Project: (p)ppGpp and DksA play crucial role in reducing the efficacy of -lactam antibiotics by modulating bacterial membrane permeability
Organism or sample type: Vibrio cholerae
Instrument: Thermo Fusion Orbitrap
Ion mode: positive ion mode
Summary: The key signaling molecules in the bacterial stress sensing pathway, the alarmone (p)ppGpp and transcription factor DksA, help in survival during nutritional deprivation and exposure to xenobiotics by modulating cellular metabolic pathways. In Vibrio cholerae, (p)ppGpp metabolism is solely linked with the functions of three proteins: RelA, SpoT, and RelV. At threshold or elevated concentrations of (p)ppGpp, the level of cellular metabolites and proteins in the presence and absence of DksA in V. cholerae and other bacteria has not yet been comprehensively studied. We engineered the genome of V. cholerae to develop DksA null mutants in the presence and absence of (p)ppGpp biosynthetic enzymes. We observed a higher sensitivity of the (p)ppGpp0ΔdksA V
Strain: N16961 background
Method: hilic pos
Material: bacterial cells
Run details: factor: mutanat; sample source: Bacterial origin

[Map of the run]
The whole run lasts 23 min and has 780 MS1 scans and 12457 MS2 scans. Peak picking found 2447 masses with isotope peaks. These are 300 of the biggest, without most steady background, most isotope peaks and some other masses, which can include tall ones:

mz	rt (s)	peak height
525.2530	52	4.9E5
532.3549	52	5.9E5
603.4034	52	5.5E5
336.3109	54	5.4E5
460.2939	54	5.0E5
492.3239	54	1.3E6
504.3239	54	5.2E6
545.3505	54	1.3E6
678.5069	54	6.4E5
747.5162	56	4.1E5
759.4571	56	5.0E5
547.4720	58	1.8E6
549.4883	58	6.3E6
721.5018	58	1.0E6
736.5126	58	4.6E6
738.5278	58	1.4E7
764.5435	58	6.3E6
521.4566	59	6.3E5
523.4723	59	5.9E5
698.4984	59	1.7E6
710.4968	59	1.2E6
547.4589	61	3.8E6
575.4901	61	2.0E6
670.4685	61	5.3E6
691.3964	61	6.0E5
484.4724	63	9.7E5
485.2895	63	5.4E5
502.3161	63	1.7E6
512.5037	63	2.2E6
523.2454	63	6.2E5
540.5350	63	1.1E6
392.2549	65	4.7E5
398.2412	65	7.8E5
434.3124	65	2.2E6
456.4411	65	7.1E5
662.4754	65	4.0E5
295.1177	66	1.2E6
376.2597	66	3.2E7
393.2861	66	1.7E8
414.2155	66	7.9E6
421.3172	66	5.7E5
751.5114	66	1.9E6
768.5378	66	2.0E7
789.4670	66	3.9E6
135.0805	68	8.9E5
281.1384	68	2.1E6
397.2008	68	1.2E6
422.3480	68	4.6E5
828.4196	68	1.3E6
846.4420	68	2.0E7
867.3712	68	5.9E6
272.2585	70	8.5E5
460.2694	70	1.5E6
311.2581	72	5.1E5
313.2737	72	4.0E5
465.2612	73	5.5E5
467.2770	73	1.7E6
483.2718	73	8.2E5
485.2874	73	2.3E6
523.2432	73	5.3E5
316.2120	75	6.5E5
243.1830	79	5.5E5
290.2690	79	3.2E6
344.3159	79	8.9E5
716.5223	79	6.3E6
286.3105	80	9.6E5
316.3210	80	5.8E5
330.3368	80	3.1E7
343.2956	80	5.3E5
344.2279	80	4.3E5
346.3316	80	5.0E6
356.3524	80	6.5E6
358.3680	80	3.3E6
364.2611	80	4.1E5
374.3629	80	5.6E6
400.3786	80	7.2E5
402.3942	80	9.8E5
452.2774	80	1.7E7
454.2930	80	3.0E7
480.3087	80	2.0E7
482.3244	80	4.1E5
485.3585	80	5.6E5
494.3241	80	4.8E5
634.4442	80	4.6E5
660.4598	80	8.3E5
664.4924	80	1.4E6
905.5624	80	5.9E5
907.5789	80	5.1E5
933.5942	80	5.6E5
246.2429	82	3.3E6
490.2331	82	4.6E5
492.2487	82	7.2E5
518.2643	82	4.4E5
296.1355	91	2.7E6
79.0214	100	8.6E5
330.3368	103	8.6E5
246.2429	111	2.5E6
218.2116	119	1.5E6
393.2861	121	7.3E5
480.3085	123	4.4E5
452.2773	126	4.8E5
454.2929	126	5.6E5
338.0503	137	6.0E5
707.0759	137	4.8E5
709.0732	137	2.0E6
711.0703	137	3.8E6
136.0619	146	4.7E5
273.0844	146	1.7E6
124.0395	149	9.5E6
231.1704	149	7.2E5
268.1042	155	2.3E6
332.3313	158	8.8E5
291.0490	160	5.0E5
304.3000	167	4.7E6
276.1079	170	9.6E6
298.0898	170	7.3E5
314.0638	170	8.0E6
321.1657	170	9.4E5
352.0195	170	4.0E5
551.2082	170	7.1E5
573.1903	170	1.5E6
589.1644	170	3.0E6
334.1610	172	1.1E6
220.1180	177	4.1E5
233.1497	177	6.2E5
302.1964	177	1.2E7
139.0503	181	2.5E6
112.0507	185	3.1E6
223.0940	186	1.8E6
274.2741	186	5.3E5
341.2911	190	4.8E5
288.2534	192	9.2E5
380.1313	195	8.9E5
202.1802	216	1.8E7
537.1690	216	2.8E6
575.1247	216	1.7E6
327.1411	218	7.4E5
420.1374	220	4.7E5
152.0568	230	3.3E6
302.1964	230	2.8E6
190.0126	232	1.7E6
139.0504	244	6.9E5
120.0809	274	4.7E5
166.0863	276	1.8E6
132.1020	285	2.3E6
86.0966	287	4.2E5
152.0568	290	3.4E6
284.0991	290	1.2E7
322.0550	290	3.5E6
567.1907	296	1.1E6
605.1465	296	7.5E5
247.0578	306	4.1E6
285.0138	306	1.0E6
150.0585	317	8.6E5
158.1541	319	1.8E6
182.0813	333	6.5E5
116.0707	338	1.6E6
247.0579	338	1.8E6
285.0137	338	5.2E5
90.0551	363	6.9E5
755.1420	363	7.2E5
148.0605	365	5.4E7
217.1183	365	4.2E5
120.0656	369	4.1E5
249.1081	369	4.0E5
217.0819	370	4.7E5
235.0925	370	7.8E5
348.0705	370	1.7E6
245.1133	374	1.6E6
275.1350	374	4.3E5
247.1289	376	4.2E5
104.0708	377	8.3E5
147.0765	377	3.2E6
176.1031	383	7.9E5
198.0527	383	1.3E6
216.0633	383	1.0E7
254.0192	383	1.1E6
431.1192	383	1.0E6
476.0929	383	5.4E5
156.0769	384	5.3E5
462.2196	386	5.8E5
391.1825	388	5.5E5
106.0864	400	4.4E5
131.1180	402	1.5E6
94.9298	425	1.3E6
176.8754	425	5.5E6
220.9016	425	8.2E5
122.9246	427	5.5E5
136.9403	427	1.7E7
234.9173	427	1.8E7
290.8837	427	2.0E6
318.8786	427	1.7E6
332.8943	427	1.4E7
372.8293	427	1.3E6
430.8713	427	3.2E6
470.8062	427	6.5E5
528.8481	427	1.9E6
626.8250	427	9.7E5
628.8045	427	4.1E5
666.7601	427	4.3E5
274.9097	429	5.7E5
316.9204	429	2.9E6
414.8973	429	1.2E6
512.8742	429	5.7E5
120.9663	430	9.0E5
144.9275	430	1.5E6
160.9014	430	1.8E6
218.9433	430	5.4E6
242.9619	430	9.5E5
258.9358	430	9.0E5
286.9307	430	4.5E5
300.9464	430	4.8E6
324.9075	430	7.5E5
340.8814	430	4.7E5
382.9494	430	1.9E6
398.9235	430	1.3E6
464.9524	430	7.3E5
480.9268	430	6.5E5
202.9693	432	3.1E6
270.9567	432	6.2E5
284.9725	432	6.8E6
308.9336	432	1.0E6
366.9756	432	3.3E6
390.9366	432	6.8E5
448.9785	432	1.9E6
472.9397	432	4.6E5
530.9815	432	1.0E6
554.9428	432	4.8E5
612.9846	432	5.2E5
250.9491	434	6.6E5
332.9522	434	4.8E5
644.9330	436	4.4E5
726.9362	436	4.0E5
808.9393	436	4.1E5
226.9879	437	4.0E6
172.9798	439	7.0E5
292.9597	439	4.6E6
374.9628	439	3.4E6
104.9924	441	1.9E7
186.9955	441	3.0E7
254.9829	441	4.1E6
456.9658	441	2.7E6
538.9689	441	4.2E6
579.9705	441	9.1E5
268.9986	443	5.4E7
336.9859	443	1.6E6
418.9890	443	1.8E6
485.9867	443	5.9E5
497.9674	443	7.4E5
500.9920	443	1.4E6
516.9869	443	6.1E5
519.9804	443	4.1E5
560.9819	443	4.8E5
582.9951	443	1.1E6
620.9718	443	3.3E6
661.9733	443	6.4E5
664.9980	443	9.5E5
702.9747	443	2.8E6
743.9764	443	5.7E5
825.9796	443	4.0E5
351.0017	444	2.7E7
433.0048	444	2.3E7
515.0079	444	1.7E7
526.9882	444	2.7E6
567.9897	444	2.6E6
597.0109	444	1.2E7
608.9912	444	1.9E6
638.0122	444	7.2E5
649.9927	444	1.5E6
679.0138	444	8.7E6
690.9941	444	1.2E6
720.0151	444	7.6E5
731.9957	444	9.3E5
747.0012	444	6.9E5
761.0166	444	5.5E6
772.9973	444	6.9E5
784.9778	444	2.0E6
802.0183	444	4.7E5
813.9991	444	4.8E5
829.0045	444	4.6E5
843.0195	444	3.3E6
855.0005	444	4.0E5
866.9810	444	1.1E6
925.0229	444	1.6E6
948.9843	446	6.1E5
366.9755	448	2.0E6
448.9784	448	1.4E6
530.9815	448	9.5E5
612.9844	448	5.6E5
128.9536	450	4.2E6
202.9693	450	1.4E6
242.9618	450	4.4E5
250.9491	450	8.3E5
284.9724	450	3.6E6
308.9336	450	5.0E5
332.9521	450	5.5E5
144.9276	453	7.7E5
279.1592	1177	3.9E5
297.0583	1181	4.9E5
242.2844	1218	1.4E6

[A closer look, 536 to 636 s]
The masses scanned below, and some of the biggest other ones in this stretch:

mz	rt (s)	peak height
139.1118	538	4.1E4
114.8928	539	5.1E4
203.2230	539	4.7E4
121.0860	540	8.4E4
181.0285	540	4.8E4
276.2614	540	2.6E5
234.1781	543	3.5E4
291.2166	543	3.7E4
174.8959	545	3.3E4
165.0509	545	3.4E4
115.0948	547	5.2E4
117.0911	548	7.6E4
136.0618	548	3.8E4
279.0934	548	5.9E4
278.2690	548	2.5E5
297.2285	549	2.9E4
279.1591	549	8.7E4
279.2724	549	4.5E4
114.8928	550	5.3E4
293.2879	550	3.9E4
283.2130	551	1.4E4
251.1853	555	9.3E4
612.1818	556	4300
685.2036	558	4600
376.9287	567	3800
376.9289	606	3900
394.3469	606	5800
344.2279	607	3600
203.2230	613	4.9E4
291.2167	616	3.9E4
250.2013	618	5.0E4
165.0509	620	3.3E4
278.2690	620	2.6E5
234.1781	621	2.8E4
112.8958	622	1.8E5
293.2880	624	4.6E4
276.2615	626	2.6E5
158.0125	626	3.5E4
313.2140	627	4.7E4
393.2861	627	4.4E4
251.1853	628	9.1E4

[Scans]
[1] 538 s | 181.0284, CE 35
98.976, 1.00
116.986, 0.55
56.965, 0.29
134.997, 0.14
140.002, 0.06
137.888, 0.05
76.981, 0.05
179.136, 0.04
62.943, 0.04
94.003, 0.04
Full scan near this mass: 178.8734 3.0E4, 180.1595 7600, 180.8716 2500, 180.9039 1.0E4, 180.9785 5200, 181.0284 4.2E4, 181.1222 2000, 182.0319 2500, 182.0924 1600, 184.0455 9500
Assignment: Likely inorganic or metal-containing ion.

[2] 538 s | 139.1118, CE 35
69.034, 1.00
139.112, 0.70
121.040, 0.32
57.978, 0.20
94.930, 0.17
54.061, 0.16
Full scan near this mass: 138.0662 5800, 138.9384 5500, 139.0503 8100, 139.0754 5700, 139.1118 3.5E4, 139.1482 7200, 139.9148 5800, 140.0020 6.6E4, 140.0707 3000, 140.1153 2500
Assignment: C9H15O+; most likely C9H14O as [M+H]+. No structure assigned.
Ranked candidates for C9H14O [M+H]+:
  Isophorone, CC1=CC(=O)CC(C)(C)C1, p=0.08
  2-pentylfuran, CCCCCc1ccco1, p=0.05
  other, p=0.87

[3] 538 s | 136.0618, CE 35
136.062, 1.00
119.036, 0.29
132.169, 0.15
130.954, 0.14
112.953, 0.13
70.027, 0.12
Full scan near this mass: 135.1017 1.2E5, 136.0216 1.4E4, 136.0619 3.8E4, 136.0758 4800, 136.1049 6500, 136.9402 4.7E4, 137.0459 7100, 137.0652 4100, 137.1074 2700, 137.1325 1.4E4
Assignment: Precursor loses NH3 to 119.036. Ion formula C5H6N5+; adduct and structure open.

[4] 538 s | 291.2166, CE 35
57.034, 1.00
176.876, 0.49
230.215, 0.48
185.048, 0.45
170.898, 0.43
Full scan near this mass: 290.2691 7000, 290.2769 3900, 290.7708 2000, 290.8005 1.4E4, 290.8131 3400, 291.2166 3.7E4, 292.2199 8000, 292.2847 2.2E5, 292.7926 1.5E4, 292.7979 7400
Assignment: Ion formula probably C15H31O5+. Some main peaks are unassigned, so the spectrum may be mixed.

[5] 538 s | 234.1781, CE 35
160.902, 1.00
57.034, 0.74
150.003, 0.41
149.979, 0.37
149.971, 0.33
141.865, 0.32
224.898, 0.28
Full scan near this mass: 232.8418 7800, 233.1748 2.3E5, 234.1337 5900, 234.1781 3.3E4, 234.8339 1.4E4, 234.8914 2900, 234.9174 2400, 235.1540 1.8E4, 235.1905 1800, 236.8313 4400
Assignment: Ion formula probably C12H25O4+. What was isolated is the M+1 isotope of that ion.

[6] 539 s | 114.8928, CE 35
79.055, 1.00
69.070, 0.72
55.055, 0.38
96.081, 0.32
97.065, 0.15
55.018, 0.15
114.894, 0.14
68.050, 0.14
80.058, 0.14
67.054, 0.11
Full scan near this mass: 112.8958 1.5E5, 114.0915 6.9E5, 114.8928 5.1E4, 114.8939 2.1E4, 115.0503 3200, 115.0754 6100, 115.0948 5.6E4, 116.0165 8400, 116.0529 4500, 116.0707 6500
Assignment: Not annotated. The spectrum may be mixed.

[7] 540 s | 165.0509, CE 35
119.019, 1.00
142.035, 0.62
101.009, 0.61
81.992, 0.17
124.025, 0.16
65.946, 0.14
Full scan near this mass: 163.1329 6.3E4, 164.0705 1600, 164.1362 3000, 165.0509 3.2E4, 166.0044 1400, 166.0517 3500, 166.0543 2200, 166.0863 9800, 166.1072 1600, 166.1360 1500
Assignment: Probably not a sample metabolite as such: magnesium adduct ion, MgC6H9N2O2+.

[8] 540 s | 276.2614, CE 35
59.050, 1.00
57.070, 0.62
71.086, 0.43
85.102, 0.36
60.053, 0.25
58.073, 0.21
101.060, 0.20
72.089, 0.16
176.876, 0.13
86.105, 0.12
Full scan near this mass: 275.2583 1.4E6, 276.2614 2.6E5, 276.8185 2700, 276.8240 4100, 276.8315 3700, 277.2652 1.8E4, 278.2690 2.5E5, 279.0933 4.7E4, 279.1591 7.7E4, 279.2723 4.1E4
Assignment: C16H35O3+; most likely C16H34O3 as [M+H]+. No structure assigned. What was isolated is the M+1 isotope of that ion.

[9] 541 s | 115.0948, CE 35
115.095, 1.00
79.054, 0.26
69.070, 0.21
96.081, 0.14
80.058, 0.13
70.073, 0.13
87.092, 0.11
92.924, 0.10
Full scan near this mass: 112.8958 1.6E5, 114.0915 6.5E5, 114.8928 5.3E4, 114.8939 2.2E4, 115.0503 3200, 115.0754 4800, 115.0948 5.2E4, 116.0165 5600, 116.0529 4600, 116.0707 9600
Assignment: Precursor loses H2O + NH3 to 80.058, CH3NO to 70.073. [M+H]+ of C6H11NO; best candidate, uncertain: Caprolactam, OC1=NCCCCC1. What was isolated is the M+1 isotope of that ion. The spectrum may be mixed.

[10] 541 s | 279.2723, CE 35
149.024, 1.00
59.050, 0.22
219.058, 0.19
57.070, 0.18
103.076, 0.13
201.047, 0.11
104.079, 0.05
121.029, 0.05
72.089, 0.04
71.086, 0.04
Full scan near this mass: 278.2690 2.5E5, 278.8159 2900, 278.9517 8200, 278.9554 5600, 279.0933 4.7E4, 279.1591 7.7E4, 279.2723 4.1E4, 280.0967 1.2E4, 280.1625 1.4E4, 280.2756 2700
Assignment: Ion formula C15H36NO3+; adduct and structure open. What was isolated is the M+1 isotope of that ion. The spectrum may be mixed.

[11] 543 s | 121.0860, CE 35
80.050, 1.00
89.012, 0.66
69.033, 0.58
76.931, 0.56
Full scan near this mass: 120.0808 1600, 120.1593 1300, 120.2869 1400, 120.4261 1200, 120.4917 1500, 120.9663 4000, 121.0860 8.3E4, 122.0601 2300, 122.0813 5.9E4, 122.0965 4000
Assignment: C5H13O3+; most likely C5H12O3 as [M+H]+. No structure assigned. Some main peaks are unassigned, so the spectrum may be mixed.

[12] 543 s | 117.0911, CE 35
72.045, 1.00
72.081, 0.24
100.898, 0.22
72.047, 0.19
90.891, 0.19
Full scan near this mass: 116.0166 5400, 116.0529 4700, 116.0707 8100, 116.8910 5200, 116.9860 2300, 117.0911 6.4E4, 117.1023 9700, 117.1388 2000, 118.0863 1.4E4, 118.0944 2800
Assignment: C6H13O2+; most likely C6H12O2 as [M+H]+. No structure assigned. Some main peaks are unassigned, so the spectrum may be mixed.

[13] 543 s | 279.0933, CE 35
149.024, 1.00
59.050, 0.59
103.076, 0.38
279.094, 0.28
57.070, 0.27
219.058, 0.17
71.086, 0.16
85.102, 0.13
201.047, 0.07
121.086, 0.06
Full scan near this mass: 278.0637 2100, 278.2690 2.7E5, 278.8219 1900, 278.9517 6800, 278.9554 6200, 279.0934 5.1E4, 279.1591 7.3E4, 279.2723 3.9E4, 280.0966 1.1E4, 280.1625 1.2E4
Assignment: Ion formula probably C18H16OP+. Some main peaks are unassigned, so the spectrum may be mixed. The spectrum may be mixed.

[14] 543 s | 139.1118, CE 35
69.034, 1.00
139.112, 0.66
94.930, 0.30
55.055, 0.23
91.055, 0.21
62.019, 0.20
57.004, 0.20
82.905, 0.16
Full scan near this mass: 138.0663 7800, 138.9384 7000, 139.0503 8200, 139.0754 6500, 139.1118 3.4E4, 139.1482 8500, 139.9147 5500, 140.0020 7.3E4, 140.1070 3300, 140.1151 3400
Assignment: C9H15O+; most likely C9H14O as [M+H]+. No structure assigned. The spectrum may be mixed.
Ranked candidates for C9H14O [M+H]+:
  Isophorone, CC1=CC(=O)CC(C)(C)C1, p=0.11
  2-pentylfuran, CCCCCc1ccco1, p=0.04
  other, p=0.85

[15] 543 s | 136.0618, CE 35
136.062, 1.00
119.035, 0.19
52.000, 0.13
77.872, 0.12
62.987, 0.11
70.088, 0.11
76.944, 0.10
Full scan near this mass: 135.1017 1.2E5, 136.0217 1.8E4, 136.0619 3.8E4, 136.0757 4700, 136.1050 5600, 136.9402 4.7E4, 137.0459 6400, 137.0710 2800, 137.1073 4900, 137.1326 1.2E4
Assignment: Precursor loses NH3 to 119.035. Ion formula C5H6N5+; adduct and structure open.

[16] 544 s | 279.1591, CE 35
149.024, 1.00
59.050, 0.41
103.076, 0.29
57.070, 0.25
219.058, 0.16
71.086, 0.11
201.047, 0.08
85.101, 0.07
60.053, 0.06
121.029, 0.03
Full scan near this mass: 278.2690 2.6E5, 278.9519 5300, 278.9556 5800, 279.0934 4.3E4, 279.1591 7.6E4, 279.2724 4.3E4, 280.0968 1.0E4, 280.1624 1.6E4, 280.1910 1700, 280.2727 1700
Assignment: C16H23O4+; most likely C16H22O4 as [M+H]+. No structure assigned. Class: Benzene and substituted derivatives. The spectrum may be mixed.
Ranked candidates for C16H22O4 [M+H]+:
  Octyl hydrogen phthalate, CCCCCCCCOC(=O)c1ccccc1C(=O)O, p=0.21
  Diisobutyl phthalate, CC(C)COC(=O)c1ccccc1C(=O)OCC(C)C, p=0.09
  Dibutyl phthalate, CCCCOC(=O)c1ccccc1C(=O)OCCCC, p=0.06
  other, p=0.64

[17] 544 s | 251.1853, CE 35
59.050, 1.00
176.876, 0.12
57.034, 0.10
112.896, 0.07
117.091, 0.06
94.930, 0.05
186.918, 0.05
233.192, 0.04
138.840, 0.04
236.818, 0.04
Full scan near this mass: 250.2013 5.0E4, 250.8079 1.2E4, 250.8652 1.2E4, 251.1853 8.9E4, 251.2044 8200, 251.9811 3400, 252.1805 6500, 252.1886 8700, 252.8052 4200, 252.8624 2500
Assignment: C12H27O5+; most likely C12H26O5 as [M+H]+. No structure assigned. Class: Organooxygen compounds. A better scan would help confirm this.
Ranked candidates for C12H26O5 [M+H]+:
  Tetrapropylene glycol, CC(O)COC(C)COC(C)COC(C)CO, p=0.48
  CC(O)COCC(C)OC(C)COCC(C)O, p=0.06
  1-[2-[2-(2-hydroxypropoxy)propoxy]propoxy]propan-2-ol, CC(O)COCC(C)OCC(C)OCC(C)O, p=0.05
  3-[3-[3-(3-hydroxypropoxy)propoxy]propoxy]propan-1-ol, OCCCOCCCOCCCOCCCO, p=0.03
  other, p=0.38

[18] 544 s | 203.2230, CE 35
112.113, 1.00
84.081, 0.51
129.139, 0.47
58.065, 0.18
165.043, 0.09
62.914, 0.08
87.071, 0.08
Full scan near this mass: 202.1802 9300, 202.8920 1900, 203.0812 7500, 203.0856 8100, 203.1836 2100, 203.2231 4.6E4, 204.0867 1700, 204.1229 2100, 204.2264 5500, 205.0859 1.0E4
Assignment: C10H26N4, seen as [M+H]+; assigned to Spermine, NCCCNCCCCNCCCN. Class: Organonitrogen compounds.
Ranked candidates for C10H26N4 [M+H]+:
  Spermine, NCCCNCCCCNCCCN, p=0.91
  other, p=0.09

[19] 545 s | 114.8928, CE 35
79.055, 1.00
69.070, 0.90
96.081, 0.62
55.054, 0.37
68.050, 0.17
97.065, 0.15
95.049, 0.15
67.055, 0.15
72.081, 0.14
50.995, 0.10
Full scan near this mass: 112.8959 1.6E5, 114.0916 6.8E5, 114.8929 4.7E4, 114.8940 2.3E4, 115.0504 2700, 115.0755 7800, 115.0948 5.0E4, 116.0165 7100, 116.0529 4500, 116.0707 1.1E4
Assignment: Unassigned. The spectrum may be mixed.

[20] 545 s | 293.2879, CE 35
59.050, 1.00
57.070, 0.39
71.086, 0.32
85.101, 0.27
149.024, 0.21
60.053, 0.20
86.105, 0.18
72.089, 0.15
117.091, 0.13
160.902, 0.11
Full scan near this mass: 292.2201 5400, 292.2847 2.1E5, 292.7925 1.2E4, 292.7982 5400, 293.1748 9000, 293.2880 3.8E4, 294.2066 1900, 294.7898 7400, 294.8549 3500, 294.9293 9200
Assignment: C16H38NO3+; most likely C16H34O3 as [M+NH4]+. No structure assigned. What was isolated is the M+1 isotope of that ion.

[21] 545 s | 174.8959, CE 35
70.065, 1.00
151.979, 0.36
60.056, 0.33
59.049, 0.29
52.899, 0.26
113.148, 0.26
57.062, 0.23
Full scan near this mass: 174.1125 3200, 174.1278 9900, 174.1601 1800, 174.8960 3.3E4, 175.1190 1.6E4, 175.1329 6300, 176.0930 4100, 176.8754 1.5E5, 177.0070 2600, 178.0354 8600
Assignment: Not annotated.

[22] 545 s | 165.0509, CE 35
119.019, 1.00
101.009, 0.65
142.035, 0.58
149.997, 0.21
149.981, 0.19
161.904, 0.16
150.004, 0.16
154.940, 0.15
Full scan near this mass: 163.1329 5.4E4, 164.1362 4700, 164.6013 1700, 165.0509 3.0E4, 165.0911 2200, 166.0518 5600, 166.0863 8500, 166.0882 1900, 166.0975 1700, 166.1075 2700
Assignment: Probably not a sample metabolite as such: magnesium adduct ion, MgC6H9N2O2+.

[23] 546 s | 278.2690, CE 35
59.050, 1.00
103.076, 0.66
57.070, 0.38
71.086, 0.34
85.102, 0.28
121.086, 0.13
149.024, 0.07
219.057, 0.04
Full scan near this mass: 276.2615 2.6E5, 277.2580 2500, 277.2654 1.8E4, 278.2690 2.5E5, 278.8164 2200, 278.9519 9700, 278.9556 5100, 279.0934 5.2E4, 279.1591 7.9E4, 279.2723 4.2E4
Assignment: [M+NH4]+ of C15H32O3; a weak lead is 1-[2-(2-methoxyethoxy)ethoxy]decane, CCCCCCCCCCOCCOCCOC or something close to it. Class: Organooxygen compounds.

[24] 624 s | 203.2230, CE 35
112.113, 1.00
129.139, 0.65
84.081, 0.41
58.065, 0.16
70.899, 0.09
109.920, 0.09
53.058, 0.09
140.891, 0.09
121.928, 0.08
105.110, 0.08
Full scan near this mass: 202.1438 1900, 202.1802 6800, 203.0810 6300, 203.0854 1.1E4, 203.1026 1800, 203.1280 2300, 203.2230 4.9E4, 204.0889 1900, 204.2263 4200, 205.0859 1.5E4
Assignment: Ion formula C10H27N4+; adduct and structure open. Class: Organonitrogen compounds. A better scan would help confirm this.

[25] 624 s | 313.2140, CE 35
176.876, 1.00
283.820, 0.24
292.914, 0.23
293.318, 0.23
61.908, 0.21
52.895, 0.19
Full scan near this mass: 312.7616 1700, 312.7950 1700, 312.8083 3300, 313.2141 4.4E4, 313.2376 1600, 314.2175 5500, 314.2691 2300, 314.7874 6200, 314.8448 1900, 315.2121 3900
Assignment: Ion formula C16H34KO3+; adduct and structure open. Another ion of the same compound would help confirm this. Some main peaks are unassigned, so the spectrum may be mixed.

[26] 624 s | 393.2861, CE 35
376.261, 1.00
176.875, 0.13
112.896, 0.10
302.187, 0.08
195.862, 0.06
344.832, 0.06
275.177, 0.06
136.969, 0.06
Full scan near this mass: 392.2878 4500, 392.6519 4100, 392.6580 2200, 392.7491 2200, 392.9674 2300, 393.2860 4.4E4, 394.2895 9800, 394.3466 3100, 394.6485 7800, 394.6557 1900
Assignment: Precursor loses NH3 to 376.261. [M+NH4]+ of C21H33N3O3; best candidate, uncertain: CC(C)(C)C(=O)Nc1cc(NC(=O)C(C)(C)C)cc(NC(=O)C(C)(C)C)c1. Class: Benzene and substituted derivatives. A better scan would help confirm this.
Ranked candidates for C21H33N3O3 [M+NH4]+:
  CC(C)(C)C(=O)Nc1cc(NC(=O)C(C)(C)C)cc(NC(=O)C(C)(C)C)c1, p=0.55
  other, p=0.45

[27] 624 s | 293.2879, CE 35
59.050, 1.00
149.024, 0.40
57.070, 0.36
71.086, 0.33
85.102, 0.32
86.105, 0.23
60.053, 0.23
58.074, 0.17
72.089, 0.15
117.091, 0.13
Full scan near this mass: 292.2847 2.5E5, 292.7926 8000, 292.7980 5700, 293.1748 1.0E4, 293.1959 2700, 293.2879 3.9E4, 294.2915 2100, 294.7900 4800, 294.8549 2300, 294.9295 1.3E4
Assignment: C16H38NO3+; most likely C16H34O3 as [M+NH4]+. No structure assigned. What was isolated is the M+1 isotope of that ion.

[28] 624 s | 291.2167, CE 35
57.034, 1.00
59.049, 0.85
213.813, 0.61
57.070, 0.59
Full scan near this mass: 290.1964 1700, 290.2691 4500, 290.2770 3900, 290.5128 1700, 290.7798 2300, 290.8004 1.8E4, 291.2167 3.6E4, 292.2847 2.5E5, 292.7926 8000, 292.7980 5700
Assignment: Ion formula probably C15H31O5+.

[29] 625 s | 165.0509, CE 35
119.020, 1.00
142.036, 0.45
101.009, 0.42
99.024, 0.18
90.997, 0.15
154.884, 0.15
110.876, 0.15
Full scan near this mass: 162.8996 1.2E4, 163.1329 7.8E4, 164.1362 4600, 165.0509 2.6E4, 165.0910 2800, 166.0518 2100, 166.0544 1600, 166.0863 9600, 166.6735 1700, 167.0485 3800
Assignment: Probably not a sample metabolite as such: magnesium adduct ion, MgC6H9N2O2+.

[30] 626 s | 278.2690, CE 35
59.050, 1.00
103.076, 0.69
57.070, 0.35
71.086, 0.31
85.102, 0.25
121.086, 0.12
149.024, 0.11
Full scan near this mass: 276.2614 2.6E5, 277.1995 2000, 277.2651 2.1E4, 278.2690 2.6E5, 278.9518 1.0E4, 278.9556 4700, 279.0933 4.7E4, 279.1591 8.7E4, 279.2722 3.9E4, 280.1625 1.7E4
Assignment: [M+NH4]+ of C15H32O3; a weak lead is 1-[2-(2-methoxyethoxy)ethoxy]decane, CCCCCCCCCCOCCOCCOC or something close to it. Class: Organooxygen compounds.

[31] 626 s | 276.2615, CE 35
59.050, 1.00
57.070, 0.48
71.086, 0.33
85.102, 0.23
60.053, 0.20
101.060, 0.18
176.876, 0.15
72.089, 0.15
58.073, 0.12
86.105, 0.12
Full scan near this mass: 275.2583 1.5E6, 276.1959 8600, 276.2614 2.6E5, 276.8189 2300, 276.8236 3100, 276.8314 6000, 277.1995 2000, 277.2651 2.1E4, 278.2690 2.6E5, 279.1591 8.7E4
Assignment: C16H35O3+; most likely C16H34O3 as [M+H]+. No structure assigned. What was isolated is the M+1 isotope of that ion.

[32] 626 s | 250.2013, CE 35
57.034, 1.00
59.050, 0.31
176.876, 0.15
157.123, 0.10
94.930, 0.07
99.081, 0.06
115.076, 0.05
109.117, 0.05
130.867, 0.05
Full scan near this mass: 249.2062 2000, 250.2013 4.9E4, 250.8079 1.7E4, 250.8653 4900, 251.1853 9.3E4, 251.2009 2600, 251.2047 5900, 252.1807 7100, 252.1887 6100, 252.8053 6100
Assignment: Ion formula probably C12H28NO4+.
Ranked candidates for C12H24O4 [M+NH4]+:
  C=CCOCC(C)OCC(C)OCC(C)O, p=0.31
  2-[2-(2-prop-2-enoxypropoxy)propoxy]propan-1-ol, C=CCOC(C)COC(C)COC(C)CO, p=0.05
  other, p=0.64

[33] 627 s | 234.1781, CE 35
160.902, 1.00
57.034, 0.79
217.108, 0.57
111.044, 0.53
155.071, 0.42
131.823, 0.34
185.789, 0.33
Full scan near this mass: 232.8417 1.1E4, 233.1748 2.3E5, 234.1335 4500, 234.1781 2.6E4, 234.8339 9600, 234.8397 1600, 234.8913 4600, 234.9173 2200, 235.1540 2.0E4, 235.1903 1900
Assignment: Ion formula C12H25O4+; adduct and structure open. What was isolated is the M+1 isotope of that ion.

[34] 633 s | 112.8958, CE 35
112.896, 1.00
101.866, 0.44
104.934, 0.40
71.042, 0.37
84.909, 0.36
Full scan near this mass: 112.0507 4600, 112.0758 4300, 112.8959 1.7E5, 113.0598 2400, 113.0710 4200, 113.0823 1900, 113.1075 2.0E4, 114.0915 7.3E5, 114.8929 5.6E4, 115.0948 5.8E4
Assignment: Likely inorganic or metal-containing ion.

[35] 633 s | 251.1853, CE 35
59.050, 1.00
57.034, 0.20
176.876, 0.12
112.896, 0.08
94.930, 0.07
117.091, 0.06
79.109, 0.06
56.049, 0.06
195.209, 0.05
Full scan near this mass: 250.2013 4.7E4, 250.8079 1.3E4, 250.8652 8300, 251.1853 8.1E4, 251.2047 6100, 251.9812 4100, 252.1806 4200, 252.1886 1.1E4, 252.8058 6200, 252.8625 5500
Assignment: [M+H]+ of C12H26O5; best candidate, uncertain: Tetrapropylene glycol, CC(O)COC(C)COC(C)COC(C)CO. Class: Organooxygen compounds.
Ranked candidates for C12H26O5 [M+H]+:
  Tetrapropylene glycol, CC(O)COC(C)COC(C)COC(C)CO, p=0.52
  CC(O)COC(C)COCC(C)OCC(C)O, p=0.06
  1-[2-[2-(2-hydroxypropoxy)propoxy]propoxy]propan-2-ol, CC(O)COCC(C)OCC(C)OCC(C)O, p=0.05
  CC(O)COCC(C)OC(C)COCC(C)O, p=0.05
  3-[3-[3-(3-hydroxypropoxy)propoxy]propoxy]propan-1-ol, OCCCOCCCOCCCOCCCO, p=0.05
  other, p=0.27

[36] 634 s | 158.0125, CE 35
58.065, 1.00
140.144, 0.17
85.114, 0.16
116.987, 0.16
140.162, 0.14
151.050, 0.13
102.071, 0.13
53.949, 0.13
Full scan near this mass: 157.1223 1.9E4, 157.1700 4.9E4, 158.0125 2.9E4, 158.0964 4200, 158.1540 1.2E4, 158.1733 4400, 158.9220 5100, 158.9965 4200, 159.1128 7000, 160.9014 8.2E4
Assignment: Likely inorganic or metal-containing ion. A better scan would help confirm this.

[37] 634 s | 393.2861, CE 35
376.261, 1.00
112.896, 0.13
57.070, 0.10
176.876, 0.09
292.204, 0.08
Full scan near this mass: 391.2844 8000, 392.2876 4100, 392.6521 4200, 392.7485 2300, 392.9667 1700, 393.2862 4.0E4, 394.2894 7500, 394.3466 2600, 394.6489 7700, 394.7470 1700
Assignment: Precursor loses NH3 to 376.261. [M+NH4]+ of C21H33N3O3; a weak lead is CC(C)(C)C(=O)Nc1cc(NC(=O)C(C)(C)C)cc(NC(=O)C(C)(C)C)c1 or something close to it. Class: Benzene and substituted derivatives.
Ranked candidates for C21H33N3O3 [M+NH4]+:
  CC(C)(C)C(=O)Nc1cc(NC(=O)C(C)(C)C)cc(NC(=O)C(C)(C)C)c1, p=0.43
  other, p=0.57

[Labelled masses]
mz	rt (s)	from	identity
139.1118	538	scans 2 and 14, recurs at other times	probably C9H14O [M+H]+ (perhaps background, or a peak's tail)
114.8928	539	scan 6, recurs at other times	no label (perhaps background, or a peak's tail)
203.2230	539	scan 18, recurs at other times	Spermine, C10H26N4 [M+H]+ (perhaps background, or a peak's tail)
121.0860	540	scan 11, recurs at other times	probably C5H12O3 [M+H]+ (the spectrum may be mixed) (perhaps background, or a peak's tail)
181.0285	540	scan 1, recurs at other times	probably an inorganic or metal-containing ion (perhaps background, or a peak's tail)
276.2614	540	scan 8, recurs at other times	perhaps an isotope peak of C16H35O3+ (perhaps background, or a peak's tail)
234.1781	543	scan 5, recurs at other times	perhaps an isotope peak of C12H25O4+ (perhaps background, or a peak's tail)
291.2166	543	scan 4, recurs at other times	tentatively C15H31O5+ (the spectrum may be mixed) (perhaps background, or a peak's tail)
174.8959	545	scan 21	no label
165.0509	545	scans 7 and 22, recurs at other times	probably a magnesium adduct ion (perhaps background, or a peak's tail)
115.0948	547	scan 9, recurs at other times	perhaps an isotope peak of C6H12NO+ (perhaps background, or a peak's tail)
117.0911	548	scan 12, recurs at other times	probably C6H12O2 [M+H]+ (the spectrum may be mixed) (perhaps background, or a peak's tail)
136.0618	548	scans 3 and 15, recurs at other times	probably C5H6N5+ (perhaps background, or a peak's tail)
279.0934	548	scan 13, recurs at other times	tentatively C18H16OP+ (the spectrum may be mixed) (perhaps background, or a peak's tail)
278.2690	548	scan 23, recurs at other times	tentatively 1-[2-(2-methoxyethoxy)ethoxy]decane or an isomer, C15H32O3 [M+NH4]+, usually a lab contaminant (perhaps background, or a peak's tail)
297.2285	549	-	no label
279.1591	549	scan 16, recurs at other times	probably C16H22O4 [M+H]+ (the spectrum may be mixed) (perhaps background, or a peak's tail)
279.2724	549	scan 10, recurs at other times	perhaps an isotope peak of C15H36NO3+ (perhaps background, or a peak's tail)
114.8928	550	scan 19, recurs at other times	no label (perhaps background, or a peak's tail)
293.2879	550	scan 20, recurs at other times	perhaps an isotope peak of C16H38NO3+ (perhaps background, or a peak's tail)
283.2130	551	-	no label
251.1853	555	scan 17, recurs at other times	probably C12H26O5 [M+H]+ (perhaps background, or a peak's tail)
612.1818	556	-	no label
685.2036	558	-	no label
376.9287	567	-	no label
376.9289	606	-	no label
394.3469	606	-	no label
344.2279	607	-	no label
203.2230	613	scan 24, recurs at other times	probably C10H27N4+ (perhaps background, or a peak's tail)
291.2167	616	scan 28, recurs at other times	tentatively C15H31O5+ (perhaps background, or a peak's tail)
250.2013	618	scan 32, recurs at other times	tentatively C12H28NO4+ (perhaps background, or a peak's tail)
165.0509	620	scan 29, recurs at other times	probably a magnesium adduct ion (perhaps background, or a peak's tail)
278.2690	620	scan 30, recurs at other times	tentatively 1-[2-(2-methoxyethoxy)ethoxy]decane or an isomer, C15H32O3 [M+NH4]+, usually a lab contaminant (perhaps background, or a peak's tail)
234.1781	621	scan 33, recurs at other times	perhaps an isotope peak of C12H25O4+ (perhaps background, or a peak's tail)
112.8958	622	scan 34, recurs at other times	probably an inorganic or metal-containing ion (perhaps background, or a peak's tail)
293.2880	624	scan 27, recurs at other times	perhaps an isotope peak of C16H38NO3+ (perhaps background, or a peak's tail)
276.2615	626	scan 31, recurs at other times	perhaps an isotope peak of C16H35O3+ (perhaps background, or a peak's tail)
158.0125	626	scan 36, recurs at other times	probably an inorganic or metal-containing ion (perhaps background, or a peak's tail)
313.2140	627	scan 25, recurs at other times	probably C16H34KO3+ (the spectrum may be mixed) (perhaps background, or a peak's tail)
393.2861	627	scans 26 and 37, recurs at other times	tentatively CC(C)(C)C(=O)Nc1cc(NC(=O)C(C)(C)C)cc(NC(=O)C(C)(C)C)c1, C21H33N3O3 [M+NH4]+, usually a lab contaminant (perhaps background, or a peak's tail)
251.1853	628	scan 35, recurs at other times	tentatively Tetrapropylene glycol, C12H26O5 [M+H]+, usually a lab contaminant (perhaps background, or a peak's tail)